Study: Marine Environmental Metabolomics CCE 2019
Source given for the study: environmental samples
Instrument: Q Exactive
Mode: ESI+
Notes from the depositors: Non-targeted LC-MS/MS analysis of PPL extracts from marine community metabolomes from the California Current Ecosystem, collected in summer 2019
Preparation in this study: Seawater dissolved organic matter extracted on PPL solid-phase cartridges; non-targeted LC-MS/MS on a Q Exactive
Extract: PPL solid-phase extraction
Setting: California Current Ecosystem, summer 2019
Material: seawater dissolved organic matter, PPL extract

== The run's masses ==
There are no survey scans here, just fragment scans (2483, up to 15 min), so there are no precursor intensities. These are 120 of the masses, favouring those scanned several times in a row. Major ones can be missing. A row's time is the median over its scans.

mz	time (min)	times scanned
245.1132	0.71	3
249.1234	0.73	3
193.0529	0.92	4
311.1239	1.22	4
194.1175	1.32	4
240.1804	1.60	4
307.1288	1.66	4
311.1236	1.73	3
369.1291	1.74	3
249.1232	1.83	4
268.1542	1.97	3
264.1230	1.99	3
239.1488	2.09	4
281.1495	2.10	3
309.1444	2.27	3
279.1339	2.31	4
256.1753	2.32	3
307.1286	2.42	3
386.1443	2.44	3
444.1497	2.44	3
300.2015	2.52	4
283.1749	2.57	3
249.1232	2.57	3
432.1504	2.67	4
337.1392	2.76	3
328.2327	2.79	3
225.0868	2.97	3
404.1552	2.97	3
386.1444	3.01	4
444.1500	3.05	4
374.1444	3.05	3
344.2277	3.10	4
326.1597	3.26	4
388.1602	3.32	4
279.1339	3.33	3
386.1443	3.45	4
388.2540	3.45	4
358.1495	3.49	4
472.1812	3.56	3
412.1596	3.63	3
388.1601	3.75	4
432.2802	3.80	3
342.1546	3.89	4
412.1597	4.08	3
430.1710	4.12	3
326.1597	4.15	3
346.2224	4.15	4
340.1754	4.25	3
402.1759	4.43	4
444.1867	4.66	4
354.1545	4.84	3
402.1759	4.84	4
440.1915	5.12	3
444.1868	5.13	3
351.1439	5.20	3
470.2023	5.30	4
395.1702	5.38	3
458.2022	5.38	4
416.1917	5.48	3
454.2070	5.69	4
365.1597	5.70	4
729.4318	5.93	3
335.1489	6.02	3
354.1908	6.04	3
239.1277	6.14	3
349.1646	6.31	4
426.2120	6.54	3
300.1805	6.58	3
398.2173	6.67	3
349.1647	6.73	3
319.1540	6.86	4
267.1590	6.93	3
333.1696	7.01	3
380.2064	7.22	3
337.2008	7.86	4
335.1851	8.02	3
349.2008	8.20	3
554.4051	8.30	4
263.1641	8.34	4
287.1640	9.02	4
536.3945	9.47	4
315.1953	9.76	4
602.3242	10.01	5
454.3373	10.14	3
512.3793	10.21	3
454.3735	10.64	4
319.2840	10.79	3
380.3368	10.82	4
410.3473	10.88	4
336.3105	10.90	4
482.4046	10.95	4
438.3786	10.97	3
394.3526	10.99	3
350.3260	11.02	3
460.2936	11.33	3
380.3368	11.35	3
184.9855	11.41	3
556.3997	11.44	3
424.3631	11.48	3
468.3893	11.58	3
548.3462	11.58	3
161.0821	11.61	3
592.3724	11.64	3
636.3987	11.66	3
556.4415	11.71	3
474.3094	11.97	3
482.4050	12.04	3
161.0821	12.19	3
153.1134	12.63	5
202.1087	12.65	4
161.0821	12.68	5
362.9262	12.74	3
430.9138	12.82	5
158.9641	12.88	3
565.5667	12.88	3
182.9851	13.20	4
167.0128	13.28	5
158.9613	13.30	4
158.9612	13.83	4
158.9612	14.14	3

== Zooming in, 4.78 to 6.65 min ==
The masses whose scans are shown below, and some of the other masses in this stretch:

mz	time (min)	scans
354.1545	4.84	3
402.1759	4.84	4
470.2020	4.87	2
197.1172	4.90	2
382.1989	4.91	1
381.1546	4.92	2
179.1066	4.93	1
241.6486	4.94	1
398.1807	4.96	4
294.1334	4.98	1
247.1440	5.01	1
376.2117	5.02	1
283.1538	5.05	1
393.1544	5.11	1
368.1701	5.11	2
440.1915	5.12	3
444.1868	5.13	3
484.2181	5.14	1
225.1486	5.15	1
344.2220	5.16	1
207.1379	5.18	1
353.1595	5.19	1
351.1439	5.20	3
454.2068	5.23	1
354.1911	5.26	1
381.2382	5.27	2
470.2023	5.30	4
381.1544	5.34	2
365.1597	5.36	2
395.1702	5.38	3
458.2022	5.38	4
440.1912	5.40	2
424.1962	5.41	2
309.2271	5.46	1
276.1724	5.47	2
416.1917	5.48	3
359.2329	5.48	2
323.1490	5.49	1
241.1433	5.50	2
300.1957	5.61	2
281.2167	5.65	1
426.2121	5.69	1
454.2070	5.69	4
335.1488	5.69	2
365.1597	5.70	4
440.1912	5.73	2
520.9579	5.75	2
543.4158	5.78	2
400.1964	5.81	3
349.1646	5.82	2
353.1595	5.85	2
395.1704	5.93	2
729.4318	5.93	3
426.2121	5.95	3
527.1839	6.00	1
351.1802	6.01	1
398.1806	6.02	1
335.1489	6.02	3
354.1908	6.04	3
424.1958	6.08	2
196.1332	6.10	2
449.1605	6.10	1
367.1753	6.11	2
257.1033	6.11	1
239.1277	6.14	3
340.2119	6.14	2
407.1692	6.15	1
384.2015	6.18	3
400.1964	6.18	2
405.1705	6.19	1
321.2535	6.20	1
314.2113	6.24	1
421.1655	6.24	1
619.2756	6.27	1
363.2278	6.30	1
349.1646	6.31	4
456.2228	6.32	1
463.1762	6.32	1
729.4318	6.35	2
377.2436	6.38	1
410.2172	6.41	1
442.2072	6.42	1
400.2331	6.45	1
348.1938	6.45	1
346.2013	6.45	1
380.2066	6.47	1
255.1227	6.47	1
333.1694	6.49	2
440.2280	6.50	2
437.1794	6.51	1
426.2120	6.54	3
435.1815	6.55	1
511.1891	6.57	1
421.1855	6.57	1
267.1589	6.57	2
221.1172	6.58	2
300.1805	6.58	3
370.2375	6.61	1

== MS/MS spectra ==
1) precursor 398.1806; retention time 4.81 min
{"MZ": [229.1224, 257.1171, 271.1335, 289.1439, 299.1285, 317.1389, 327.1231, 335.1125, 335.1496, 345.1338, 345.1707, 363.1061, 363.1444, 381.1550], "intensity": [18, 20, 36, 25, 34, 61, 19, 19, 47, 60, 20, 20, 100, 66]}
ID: Likely formula C19H24O8 ([M+NH4]+, ion C19H28NO8+).
Peak assignments:
- 229.1224 C15H17O2+
- 257.1171 C16H17O3+
- 271.1335 C17H19O3+
- 289.1439 C17H21O4+
- 299.1285 C18H19O4+
- 317.1389 C18H21O5+
- 327.1231 C19H19O5+
- 335.1125 C17H19O7+
- 335.1496 C18H23O6+
- 345.1338 C19H21O6+
- 363.1444 C19H23O7+
- 381.1550 C19H25O8+

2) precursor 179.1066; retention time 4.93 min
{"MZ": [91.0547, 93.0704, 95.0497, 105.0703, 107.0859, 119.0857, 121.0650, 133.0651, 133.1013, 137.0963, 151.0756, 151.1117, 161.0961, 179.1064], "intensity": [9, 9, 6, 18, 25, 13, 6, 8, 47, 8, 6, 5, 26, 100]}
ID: The ion is C11H15O2+.
Peak assignments:
- 91.0547 C7H7+
- 93.0704 C7H9+
- 95.0497 C6H7O+
- 105.0703 C8H9+
- 107.0859 C8H11+
- 119.0857 C9H11+
- 121.0650 C8H9O+
- 133.0651 C9H9O+
- 137.0963 C9H13O+
- 151.0756 C9H11O2+
- 151.1117 C10H15O+
- 161.0961 C11H13O+
- 179.1064 precursor

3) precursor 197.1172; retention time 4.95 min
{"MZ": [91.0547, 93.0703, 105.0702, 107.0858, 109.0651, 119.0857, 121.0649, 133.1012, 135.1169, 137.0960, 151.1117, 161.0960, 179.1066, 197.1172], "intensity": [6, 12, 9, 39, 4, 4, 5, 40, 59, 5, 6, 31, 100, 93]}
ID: Putatively Loliolide (C11H16O3, [M+H]+): CC1(C)CC(O)CC2(C)OC(=O)C=C12.
Peak assignments:
- 91.0547 C7H7+
- 93.0703 C7H9+
- 105.0702 C8H9+
- 107.0858 C8H11+
- 109.0651 C7H9O+
- 119.0857 C9H11+
- 121.0649 C8H9O+
- 135.1169 C10H15+
- 137.0960 C9H13O+
- 151.1117 C10H15O+
- 161.0960 C11H13O+
- 179.1066 C11H15O2+
- 197.1172 precursor

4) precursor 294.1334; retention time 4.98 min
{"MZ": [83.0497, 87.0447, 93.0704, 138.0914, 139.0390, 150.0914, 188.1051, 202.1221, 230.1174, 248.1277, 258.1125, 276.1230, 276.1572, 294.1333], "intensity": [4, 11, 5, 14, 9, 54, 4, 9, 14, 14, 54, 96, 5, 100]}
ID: Likely formula C15H19NO5 ([M+H]+, ion C15H20NO5+).
Peak assignments:
- 83.0497 C5H7O+
- 87.0447 C4H7O2+
- 93.0704 C7H9+
- 138.0914 C8H12NO+
- 139.0390 C7H7O3+
- 150.0914 C9H12NO+
- 230.1174 C14H16NO2+
- 248.1277 C14H18NO3+
- 258.1125 C15H16NO3+
- 276.1230 C15H18NO4+
- 294.1333 precursor

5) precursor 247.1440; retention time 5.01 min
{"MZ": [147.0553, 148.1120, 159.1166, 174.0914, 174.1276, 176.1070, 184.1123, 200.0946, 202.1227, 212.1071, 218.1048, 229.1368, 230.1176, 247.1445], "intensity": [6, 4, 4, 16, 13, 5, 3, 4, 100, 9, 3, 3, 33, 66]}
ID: The ion is C14H19N2O2+.
Peak assignments:
- 147.0553 C8H7N2O+
- 174.0914 C11H12NO+
- 174.1276 C12H16N+
- 176.1070 C11H14NO+
- 202.1227 C13H16NO+
- 212.1071 C14H14NO+
- 230.1176 C14H16NO2+
- 247.1445 precursor

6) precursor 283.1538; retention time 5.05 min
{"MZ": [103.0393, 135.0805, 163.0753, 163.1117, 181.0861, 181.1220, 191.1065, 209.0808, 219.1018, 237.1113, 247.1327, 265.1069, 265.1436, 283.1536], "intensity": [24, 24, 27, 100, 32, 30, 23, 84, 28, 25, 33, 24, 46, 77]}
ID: Likely formula C15H22O5 ([M+H]+, ion C15H23O5+).
Peak assignments:
- 103.0393 C4H7O3+
- 135.0805 C9H11O+
- 163.0753 C10H11O2+
- 163.1117 C11H15O+
- 181.0861 C10H13O3+
- 181.1220 C11H17O2+
- 191.1065 C12H15O2+
- 209.0808 C11H13O4+
- 219.1018 C13H15O3+
- 247.1327 C15H19O3+
- 265.1436 C15H21O4+
- 283.1536 precursor
Candidates for C15H22O5 [M+H]+, with the chance of each:
- artemisinin, CC1CCC2C(C)C(=O)OC3OC4(C)CCC1C32OO4 (0.25)
- CC1CCC2C(C)C(=O)OC23C2OOC(C)(CCC13)O2 (0.09)
- CC1CCC23OOC(C)(O2)C2OC3(C1)C(C)C(=O)C2C (0.06)
- Pleurospiroketal E, CC1=C2CCC(C)(O)C(O)C2OC12OC(C)(C)CC2=O (0.06)
- other (0.54)

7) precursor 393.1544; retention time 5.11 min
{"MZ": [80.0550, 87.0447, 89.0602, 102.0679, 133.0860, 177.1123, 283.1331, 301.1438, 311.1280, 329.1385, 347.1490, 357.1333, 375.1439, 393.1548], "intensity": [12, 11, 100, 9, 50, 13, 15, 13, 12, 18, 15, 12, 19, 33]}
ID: The ion is C20H25O8+.
Peak assignments:
- 87.0447 C4H7O2+
- 89.0602 C4H9O2+
- 177.1123 C8H17O4+
- 283.1331 C18H19O3+
- 301.1438 C18H21O4+
- 311.1280 C19H19O4+
- 329.1385 C19H21O5+
- 347.1490 C19H23O6+
- 357.1333 C20H21O6+
- 375.1439 C20H23O7+
- 393.1548 precursor

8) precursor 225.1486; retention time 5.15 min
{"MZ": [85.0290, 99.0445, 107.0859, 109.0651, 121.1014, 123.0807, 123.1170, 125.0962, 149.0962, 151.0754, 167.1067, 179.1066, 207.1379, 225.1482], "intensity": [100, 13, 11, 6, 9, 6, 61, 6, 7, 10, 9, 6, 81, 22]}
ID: The ion is C13H21O3+.
Peak assignments:
- 85.0290 C4H5O2+
- 99.0445 C5H7O2+
- 107.0859 C8H11+
- 109.0651 C7H9O+
- 121.1014 C9H13+
- 123.0807 C8H11O+
- 123.1170 C9H15+
- 125.0962 C8H13O+
- 149.0962 C10H13O+
- 151.0754 C9H11O2+
- 167.1067 C10H15O2+
- 179.1066 C11H15O2+
- 207.1379 C13H19O2+
- 225.1482 precursor

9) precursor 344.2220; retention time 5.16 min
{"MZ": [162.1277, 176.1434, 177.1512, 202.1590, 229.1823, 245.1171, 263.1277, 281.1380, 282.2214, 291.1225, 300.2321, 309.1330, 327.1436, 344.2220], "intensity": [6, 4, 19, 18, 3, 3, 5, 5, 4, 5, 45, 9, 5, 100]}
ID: The ion is C21H30NO3+.
Peak assignments:
- 162.1277 C11H16N+
- 176.1434 C12H18N+
- 177.1512 C12H19N+•
- 202.1590 C14H20N+
- 245.1171 C15H17O3+
- 282.2214 C20H28N+
- 300.2321 C20H30NO+
- 344.2220 precursor

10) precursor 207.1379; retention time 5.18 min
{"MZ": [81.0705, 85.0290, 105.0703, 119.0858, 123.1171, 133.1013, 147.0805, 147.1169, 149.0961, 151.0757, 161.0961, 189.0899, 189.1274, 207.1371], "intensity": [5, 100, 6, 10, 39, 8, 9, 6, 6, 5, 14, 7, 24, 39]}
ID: The ion is C13H19O2+.
Peak assignments:
- 81.0705 C6H9+
- 85.0290 C4H5O2+
- 105.0703 C8H9+
- 119.0858 C9H11+
- 123.1171 C9H15+
- 147.0805 C10H11O+
- 147.1169 C11H15+
- 149.0961 C10H13O+
- 151.0757 C9H11O2+
- 161.0961 C11H13O+
- 189.1274 C13H17O+
- 207.1371 precursor

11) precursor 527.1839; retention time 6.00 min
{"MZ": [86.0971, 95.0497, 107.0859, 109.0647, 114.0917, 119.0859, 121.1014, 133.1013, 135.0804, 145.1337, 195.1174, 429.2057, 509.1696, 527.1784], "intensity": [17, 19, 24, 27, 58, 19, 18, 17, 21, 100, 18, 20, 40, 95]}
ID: Small ions: 145.1337 C7H17N2O+, 135.0804 C9H11O+, 121.1014 C9H13+, 119.0859 C9H11+, 114.0917 C6H12NO+, 109.0647 C7H9O+, 107.0859 C8H11+, 95.0497 C6H7O+, 86.0971 C5H12N+. Often a marker: 86.0971 (leucine or isoleucine immonium); isomers are possible.

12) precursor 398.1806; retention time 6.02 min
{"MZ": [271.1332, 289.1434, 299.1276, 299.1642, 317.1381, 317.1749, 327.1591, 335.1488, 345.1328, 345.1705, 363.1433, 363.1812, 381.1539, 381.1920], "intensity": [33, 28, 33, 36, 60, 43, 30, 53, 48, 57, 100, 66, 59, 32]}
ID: Likely formula C19H24O8 ([M+NH4]+, ion C19H28NO8+).
Peak assignments:
- 271.1332 C17H19O3+
- 289.1434 C17H21O4+
- 299.1276 C18H19O4+
- 317.1381 C18H21O5+
- 335.1488 C18H23O6+
- 345.1328 C19H21O6+
- 381.1539 C19H25O8+

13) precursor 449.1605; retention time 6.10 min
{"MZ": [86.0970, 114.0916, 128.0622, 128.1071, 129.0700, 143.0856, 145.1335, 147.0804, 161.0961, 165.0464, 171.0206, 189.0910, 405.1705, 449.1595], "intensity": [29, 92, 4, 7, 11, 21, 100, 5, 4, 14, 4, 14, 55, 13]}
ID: Best ion formula, uncertain: C20H31Cl2N2O5+.
Peak assignments:
- 86.0970 C5H12N+
- 114.0916 C6H12NO+
- 128.1071 C7H14NO+
- 129.0700 C10H9+
- 143.0856 C11H11+
- 145.1335 C7H17N2O+
- 147.0804 C10H11O+
- 161.0961 C11H13O+
- 165.0464 C10H10Cl+
- 171.0206 C8H8ClO2+
- 189.0910 C12H13O2+
- 405.1705 C19H31Cl2N2O3+
- 449.1595 precursor

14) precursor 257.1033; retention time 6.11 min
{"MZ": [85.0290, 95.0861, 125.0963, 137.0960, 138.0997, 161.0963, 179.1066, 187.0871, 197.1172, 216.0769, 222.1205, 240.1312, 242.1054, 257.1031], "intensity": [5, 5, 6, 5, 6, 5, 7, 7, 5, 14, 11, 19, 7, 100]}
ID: Best ion formula, uncertain: C13H13N4O2+. The call may need more than this one scan.

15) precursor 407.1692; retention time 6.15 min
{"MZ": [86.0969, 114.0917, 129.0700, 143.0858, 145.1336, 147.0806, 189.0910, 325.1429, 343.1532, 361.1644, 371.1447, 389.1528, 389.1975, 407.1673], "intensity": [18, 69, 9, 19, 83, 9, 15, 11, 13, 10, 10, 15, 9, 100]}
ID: Reads as metal adduct ion.

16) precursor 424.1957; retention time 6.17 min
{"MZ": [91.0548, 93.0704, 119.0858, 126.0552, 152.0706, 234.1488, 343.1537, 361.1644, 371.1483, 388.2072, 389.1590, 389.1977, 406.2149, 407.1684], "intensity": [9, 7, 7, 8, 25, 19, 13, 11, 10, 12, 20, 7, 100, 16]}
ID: The ion is C21H30NO8+.

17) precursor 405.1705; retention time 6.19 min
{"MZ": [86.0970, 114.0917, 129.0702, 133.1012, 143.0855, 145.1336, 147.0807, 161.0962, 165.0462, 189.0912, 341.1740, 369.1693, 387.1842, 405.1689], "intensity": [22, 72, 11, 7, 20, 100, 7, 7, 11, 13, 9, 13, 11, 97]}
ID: Small ions: 145.1336 C7H17N2O+, 143.0855 C11H11+, 129.0702 C10H9+, 114.0917 C6H12NO+, 86.0970 C5H12N+. Often a marker: 86.0970 (leucine or isoleucine immonium); isomers are possible.

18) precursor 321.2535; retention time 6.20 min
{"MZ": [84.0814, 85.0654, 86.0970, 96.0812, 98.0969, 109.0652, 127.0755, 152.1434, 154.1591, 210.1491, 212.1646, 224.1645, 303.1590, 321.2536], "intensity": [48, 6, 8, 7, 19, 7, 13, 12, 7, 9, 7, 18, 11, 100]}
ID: Candidate ion formulas, none certain: C19H33N2O2+ 0.57. If C19H33N2O2+: peaks explained: 224.1645 C13H22NO2+, 212.1646 C12H22NO2+, 210.1491 C12H20NO2+, 154.1591 C10H20N+, 152.1434 C10H18N+, 127.0755 C7H11O2+, 109.0652 C7H9O+, 98.0969 C6H12N+, 96.0812 C6H10N+, 86.0970 C5H12N+, 85.0654 C5H9O+, 84.0814 C5H10N+.

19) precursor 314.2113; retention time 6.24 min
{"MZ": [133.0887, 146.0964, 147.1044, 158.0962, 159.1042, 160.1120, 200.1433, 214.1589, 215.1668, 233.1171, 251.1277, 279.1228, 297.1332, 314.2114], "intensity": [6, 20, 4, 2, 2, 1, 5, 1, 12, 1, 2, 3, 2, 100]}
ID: Likely formula C20H27NO2 ([M+H]+, ion C20H28NO2+).
Peak assignments:
- 146.0964 C10H12N+
- 147.1044 C10H13N+•
- 158.0962 C11H12N+
- 160.1120 C11H14N+
- 200.1433 C14H18N+
- 214.1589 C15H20N+
- 215.1668 C15H21N+•
- 314.2114 precursor

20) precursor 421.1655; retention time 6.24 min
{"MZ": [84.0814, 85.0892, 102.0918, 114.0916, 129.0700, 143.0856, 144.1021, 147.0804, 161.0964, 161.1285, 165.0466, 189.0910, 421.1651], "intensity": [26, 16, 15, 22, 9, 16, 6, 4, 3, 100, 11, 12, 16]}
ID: Small ions: 161.1285 C7H17N2O2+, 144.1021 C7H14NO2+, 143.0856 C11H11+, 129.0700 C10H9+, 114.0916 C6H12NO+, 102.0918 C5H12NO+, 84.0814 C5H10N+. Often a marker: 84.0814 (lysine or pipecolate immonium); isomers are possible.

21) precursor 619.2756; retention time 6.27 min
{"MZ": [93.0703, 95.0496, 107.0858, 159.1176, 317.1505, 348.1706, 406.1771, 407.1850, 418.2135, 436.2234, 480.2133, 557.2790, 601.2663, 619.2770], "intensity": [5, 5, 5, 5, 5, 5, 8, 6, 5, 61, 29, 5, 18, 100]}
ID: Likely formula C33H38N4O8 ([M+H]+, ion C33H39N4O8+). Class: Tetrapyrroles and derivatives.
Peak assignments:
- 93.0703 C7H9+
- 95.0496 C6H7O+
- 107.0858 C8H11+
- 159.1176 C12H15+
- 317.1505 C17H21N2O4+
- 348.1706 C21H22N3O2+
- 406.1771 C23H24N3O4+
- 418.2135 C25H28N3O3+
- 436.2234 C25H30N3O4+
- 480.2133 C26H30N3O6+
- 557.2790 C32H37N4O5+
- 601.2663 C33H37N4O7+
- 619.2770 precursor

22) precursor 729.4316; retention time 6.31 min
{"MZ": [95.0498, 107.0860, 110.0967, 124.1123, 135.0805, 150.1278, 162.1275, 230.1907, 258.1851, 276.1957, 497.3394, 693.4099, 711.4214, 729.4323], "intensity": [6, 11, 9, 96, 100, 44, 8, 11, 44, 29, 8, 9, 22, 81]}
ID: Best ion formula, uncertain: C40H61N2O10+.
Peak assignments:
- 95.0498 C6H7O+
- 107.0860 C8H11+
- 110.0967 C7H12N+
- 124.1123 C8H14N+
- 135.0805 C9H11O+
- 150.1278 C10H16N+
- 162.1275 C11H16N+
- 230.1907 C16H24N+
- 258.1851 C17H24NO+
- 276.1957 C17H26NO2+
- 497.3394 C30H45N2O4+
- 711.4214 C40H59N2O9+
- 729.4323 precursor

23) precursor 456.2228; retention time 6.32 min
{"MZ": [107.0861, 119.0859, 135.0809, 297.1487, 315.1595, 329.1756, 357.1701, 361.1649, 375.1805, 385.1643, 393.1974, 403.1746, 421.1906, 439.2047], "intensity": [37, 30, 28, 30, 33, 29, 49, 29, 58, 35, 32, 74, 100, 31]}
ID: Likely formula C22H30O9 ([M+NH4]+, ion C22H34NO9+).
Peak assignments:
- 107.0861 C8H11+
- 119.0859 C9H11+
- 135.0809 C9H11O+
- 297.1487 C19H21O3+
- 315.1595 C19H23O4+
- 329.1756 C20H25O4+
- 357.1701 C21H25O5+
- 361.1649 C20H25O6+
- 375.1805 C21H27O6+
- 385.1643 C22H25O6+
- 403.1746 C22H27O7+

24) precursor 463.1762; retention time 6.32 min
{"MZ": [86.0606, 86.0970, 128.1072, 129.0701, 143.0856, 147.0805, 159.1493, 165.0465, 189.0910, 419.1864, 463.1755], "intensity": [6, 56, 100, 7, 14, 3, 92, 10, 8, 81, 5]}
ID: Best ion formula, uncertain: C21H33Cl2N2O5+.
Peak assignments:
- 86.0606 C4H8NO+
- 86.0970 C5H12N+
- 128.1072 C7H14NO+
- 129.0701 C10H9+
- 143.0856 C11H11+
- 159.1493 C8H19N2O+
- 165.0465 C10H10Cl+
- 189.0910 C12H13O2+
- 419.1864 C20H33Cl2N2O3+
- 463.1755 precursor

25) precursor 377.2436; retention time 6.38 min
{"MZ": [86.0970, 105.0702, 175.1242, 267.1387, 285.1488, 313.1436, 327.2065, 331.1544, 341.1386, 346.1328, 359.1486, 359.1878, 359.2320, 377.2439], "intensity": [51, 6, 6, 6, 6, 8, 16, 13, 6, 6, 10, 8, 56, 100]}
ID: Likely formula C21H32N2O4 ([M+H]+, ion C21H33N2O4+).

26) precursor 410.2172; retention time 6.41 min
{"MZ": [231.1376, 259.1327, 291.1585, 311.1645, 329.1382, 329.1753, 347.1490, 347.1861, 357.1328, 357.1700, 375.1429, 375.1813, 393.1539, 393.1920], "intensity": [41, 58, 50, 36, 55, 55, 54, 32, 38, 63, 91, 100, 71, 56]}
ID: Neutral losses: NH3 to 393.1920, H2O + NH3 to 375.1813.

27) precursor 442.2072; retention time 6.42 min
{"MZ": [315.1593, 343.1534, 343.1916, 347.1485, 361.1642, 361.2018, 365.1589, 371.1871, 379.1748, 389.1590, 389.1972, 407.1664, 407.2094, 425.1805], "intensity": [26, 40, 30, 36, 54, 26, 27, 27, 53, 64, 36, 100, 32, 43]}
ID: Likely formula C21H28O9 ([M+NH4]+, ion C21H32NO9+).
Peak assignments:
- 315.1593 C19H23O4+
- 347.1485 C19H23O6+
- 361.1642 C20H25O6+
- 379.1748 C20H27O7+
- 389.1590 C21H25O7+
- 425.1805 C21H29O9+

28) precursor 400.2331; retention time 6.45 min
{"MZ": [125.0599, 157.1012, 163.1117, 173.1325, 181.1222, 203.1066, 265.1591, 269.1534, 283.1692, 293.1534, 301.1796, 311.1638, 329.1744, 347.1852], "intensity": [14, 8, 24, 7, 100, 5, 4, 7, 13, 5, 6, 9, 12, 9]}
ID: Likely formula C20H30O7 ([M+NH4]+, ion C20H34NO7+). This scan alone may not settle the call.
Peak assignments:
- 125.0599 C7H9O2+
- 157.1012 C12H13+
- 163.1117 C11H15O+
- 173.1325 C13H17+
- 181.1222 C11H17O2+
- 203.1066 C13H15O2+
- 265.1591 C19H21O+
- 269.1534 C18H21O2+
- 283.1692 C19H23O2+
- 301.1796 C19H25O3+
- 311.1638 C20H23O3+
- 329.1744 C20H25O4+
- 347.1852 C20H27O5+

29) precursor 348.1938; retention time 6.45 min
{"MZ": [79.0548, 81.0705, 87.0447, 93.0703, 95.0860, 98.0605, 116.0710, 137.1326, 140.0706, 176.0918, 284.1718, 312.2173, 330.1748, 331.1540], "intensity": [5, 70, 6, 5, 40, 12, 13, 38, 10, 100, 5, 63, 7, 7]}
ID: Neutral losses: HCl to 312.2173. Small ions: 140.0706 C7H10NO2+, 137.1326 C10H17+, 116.0710 C5H10NO2+, 98.0605 C5H8NO+, 95.0860 C7H11+, 87.0447 C4H7O2+, 81.0705 C6H9+, 79.0548 C6H7+.

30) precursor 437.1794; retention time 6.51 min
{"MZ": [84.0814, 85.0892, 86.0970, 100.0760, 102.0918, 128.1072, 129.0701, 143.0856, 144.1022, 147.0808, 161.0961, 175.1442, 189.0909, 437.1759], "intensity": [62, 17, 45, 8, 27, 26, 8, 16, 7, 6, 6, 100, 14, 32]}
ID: Small ions: 144.1022 C7H14NO2+, 143.0856 C11H11+, 129.0701 C10H9+, 128.1072 C7H14NO+, 102.0918 C5H12NO+, 100.0760 C5H10NO+, 86.0970 C5H12N+, 84.0814 C5H10N+. Often a marker: 86.0970 (leucine or isoleucine immonium), 84.0814 (lysine or pipecolate immonium); isomers are possible. Candidate ion formulas, none certain: C22H34BrN2O2+ 0.11.

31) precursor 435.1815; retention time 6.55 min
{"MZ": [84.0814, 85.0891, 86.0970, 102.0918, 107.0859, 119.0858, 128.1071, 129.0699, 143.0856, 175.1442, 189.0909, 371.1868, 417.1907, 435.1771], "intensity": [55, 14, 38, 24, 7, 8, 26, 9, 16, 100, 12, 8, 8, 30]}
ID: Small ions: 143.0856 C11H11+, 129.0699 C10H9+, 128.1071 C7H14NO+, 119.0858 C9H11+, 107.0859 C8H11+, 102.0918 C5H12NO+, 86.0970 C5H12N+, 84.0814 C5H10N+. Often a marker: 86.0970 (leucine or isoleucine immonium), 84.0814 (lysine or pipecolate immonium); isomers are possible. Candidate ion formulas, none certain: C27H23N4O2+ 0.43.

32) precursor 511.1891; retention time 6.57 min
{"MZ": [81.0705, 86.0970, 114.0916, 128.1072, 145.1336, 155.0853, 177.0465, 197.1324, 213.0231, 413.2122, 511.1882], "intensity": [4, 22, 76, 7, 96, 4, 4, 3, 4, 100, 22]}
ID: Neutral losses: H3PO4 to 413.2122. Small ions: 145.1336 C7H17N2O+, 128.1072 C7H14NO+, 114.0916 C6H12NO+, 86.0970 C5H12N+. Often a marker: 86.0970 (leucine or isoleucine immonium); isomers are possible.

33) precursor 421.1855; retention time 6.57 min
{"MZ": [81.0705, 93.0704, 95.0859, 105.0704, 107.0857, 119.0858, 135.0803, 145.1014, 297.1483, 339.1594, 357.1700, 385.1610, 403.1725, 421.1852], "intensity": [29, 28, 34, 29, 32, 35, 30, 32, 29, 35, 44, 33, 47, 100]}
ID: Likely formula C22H28O8 ([M+H]+, ion C22H29O8+).
Peak assignments:
- 81.0705 C6H9+
- 93.0704 C7H9+
- 95.0859 C7H11+
- 105.0704 C8H9+
- 107.0857 C8H11+
- 119.0858 C9H11+
- 135.0803 C9H11O+
- 297.1483 C19H21O3+
- 339.1594 C21H23O4+
- 357.1700 C21H25O5+
- 421.1852 precursor

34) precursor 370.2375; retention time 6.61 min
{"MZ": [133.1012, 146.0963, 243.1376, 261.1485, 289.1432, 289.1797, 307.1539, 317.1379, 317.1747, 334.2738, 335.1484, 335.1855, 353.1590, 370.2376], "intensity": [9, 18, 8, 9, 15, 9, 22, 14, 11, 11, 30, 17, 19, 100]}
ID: Best ion formula, uncertain: C23H32NO3+. This scan alone may not settle the call.
Peak assignments:
- 146.0963 C10H12N+
- 243.1376 C16H19O2+
- 261.1485 C16H21O3+
- 289.1797 C18H25O3+
- 370.2376 precursor

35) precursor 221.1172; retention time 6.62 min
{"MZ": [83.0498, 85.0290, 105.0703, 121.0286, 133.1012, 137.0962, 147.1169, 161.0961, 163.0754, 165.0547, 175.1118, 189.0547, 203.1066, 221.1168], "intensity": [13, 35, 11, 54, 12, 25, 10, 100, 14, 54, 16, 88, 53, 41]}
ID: Likely formula C13H16O3 ([M+H]+, ion C13H17O3+).
Peak assignments:
- 83.0498 C5H7O+
- 85.0290 C4H5O2+
- 105.0703 C8H9+
- 121.0286 C7H5O2+
- 137.0962 C9H13O+
- 147.1169 C11H15+
- 161.0961 C11H13O+
- 163.0754 C10H11O2+
- 165.0547 C9H9O3+
- 175.1118 C12H15O+
- 203.1066 C13H15O2+
- 221.1168 precursor

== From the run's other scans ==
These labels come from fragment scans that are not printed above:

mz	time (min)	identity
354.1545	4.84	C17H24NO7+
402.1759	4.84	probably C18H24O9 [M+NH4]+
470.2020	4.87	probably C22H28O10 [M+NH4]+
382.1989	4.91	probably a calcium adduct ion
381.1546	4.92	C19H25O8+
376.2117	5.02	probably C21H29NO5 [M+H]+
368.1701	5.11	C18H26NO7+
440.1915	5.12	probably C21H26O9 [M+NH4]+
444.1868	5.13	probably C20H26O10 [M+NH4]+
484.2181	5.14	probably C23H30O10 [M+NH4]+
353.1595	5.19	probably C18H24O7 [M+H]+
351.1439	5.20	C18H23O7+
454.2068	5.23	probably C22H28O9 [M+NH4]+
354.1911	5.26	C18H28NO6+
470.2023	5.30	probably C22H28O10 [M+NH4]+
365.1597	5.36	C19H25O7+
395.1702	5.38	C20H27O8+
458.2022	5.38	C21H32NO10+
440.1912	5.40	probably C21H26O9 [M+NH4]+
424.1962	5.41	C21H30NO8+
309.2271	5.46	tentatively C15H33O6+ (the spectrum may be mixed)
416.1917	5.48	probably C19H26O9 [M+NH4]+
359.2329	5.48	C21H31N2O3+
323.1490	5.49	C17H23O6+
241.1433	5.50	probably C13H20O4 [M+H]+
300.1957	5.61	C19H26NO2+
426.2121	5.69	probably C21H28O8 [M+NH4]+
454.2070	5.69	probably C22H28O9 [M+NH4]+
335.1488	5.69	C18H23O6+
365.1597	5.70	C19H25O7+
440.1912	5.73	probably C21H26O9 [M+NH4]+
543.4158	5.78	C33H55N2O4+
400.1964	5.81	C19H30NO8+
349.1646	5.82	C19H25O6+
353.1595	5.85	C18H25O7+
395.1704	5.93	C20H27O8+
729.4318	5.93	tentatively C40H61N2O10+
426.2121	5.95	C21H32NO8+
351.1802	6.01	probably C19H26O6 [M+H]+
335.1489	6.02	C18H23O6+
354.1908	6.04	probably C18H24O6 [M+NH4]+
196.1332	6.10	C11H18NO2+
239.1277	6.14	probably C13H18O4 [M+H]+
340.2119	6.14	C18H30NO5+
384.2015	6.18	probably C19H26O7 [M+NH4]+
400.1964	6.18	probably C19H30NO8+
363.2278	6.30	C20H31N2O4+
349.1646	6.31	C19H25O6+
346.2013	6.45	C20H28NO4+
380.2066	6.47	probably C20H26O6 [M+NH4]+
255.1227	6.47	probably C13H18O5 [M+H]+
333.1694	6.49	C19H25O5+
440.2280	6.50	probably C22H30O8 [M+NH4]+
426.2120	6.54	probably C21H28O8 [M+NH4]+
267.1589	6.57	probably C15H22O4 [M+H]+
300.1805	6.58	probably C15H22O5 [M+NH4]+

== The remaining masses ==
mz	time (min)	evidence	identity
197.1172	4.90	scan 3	putatively Loliolide, C11H16O3 [M+H]+
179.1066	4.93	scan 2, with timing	probably [M+H-H2O]+ of the molecule that gives 197.1172 (putatively Loliolide)
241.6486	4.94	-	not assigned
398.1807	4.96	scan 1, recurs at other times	probably C19H24O8 [M+NH4]+ (perhaps background, or a peak's tail)
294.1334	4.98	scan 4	probably C15H19NO5 [M+H]+
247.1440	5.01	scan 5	C14H19N2O2+
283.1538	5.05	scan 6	probably C15H22O5 [M+H]+
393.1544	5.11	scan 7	C20H25O8+
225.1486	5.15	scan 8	C13H21O3+
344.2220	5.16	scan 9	C21H30NO3+
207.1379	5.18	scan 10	C13H19O2+
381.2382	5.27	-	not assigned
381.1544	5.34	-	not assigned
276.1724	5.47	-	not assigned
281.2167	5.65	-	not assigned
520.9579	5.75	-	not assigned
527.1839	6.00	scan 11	not assigned
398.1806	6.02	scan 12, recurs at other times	probably C19H24O8 [M+NH4]+ (perhaps background, or a peak's tail)
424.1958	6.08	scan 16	probably C21H30NO8+
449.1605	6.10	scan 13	tentatively C20H31Cl2N2O5+
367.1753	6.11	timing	probably [M+H]+ of the molecule that gives 384.2015 (C19H26O7)
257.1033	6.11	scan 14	tentatively C13H13N4O2+
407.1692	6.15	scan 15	probably a metal adduct ion
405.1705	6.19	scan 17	not assigned
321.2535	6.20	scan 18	not assigned
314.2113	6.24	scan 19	probably C20H27NO2 [M+H]+
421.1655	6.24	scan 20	not assigned
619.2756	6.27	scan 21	probably C33H38N4O8 [M+H]+
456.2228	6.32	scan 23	probably C22H30O9 [M+NH4]+
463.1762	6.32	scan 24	tentatively C21H33Cl2N2O5+
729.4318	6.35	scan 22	tentatively C40H61N2O10+
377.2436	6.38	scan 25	probably C21H32N2O4 [M+H]+
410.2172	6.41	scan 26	not assigned
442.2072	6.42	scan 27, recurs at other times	probably C21H28O9 [M+NH4]+ (perhaps background, or a peak's tail)
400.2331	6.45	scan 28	probably C20H30O7 [M+NH4]+
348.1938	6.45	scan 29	not assigned
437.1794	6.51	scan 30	not assigned
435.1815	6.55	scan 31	not assigned
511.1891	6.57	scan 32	not assigned
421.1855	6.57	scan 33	probably C22H28O8 [M+H]+
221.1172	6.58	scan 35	probably C13H16O3 [M+H]+
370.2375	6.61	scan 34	tentatively C23H32NO3+

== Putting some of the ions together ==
- At 4.90 min, 2 masses probably come from one molecule, putatively Loliolide (C11H16O3): 197.1172 [M+H]+ and 179.1066 [M+H-H2O]+.
- At 6.18 min, 2 masses probably come from one molecule, C19H26O7: 384.2015 [M+NH4]+ and 367.1753 [M+H]+.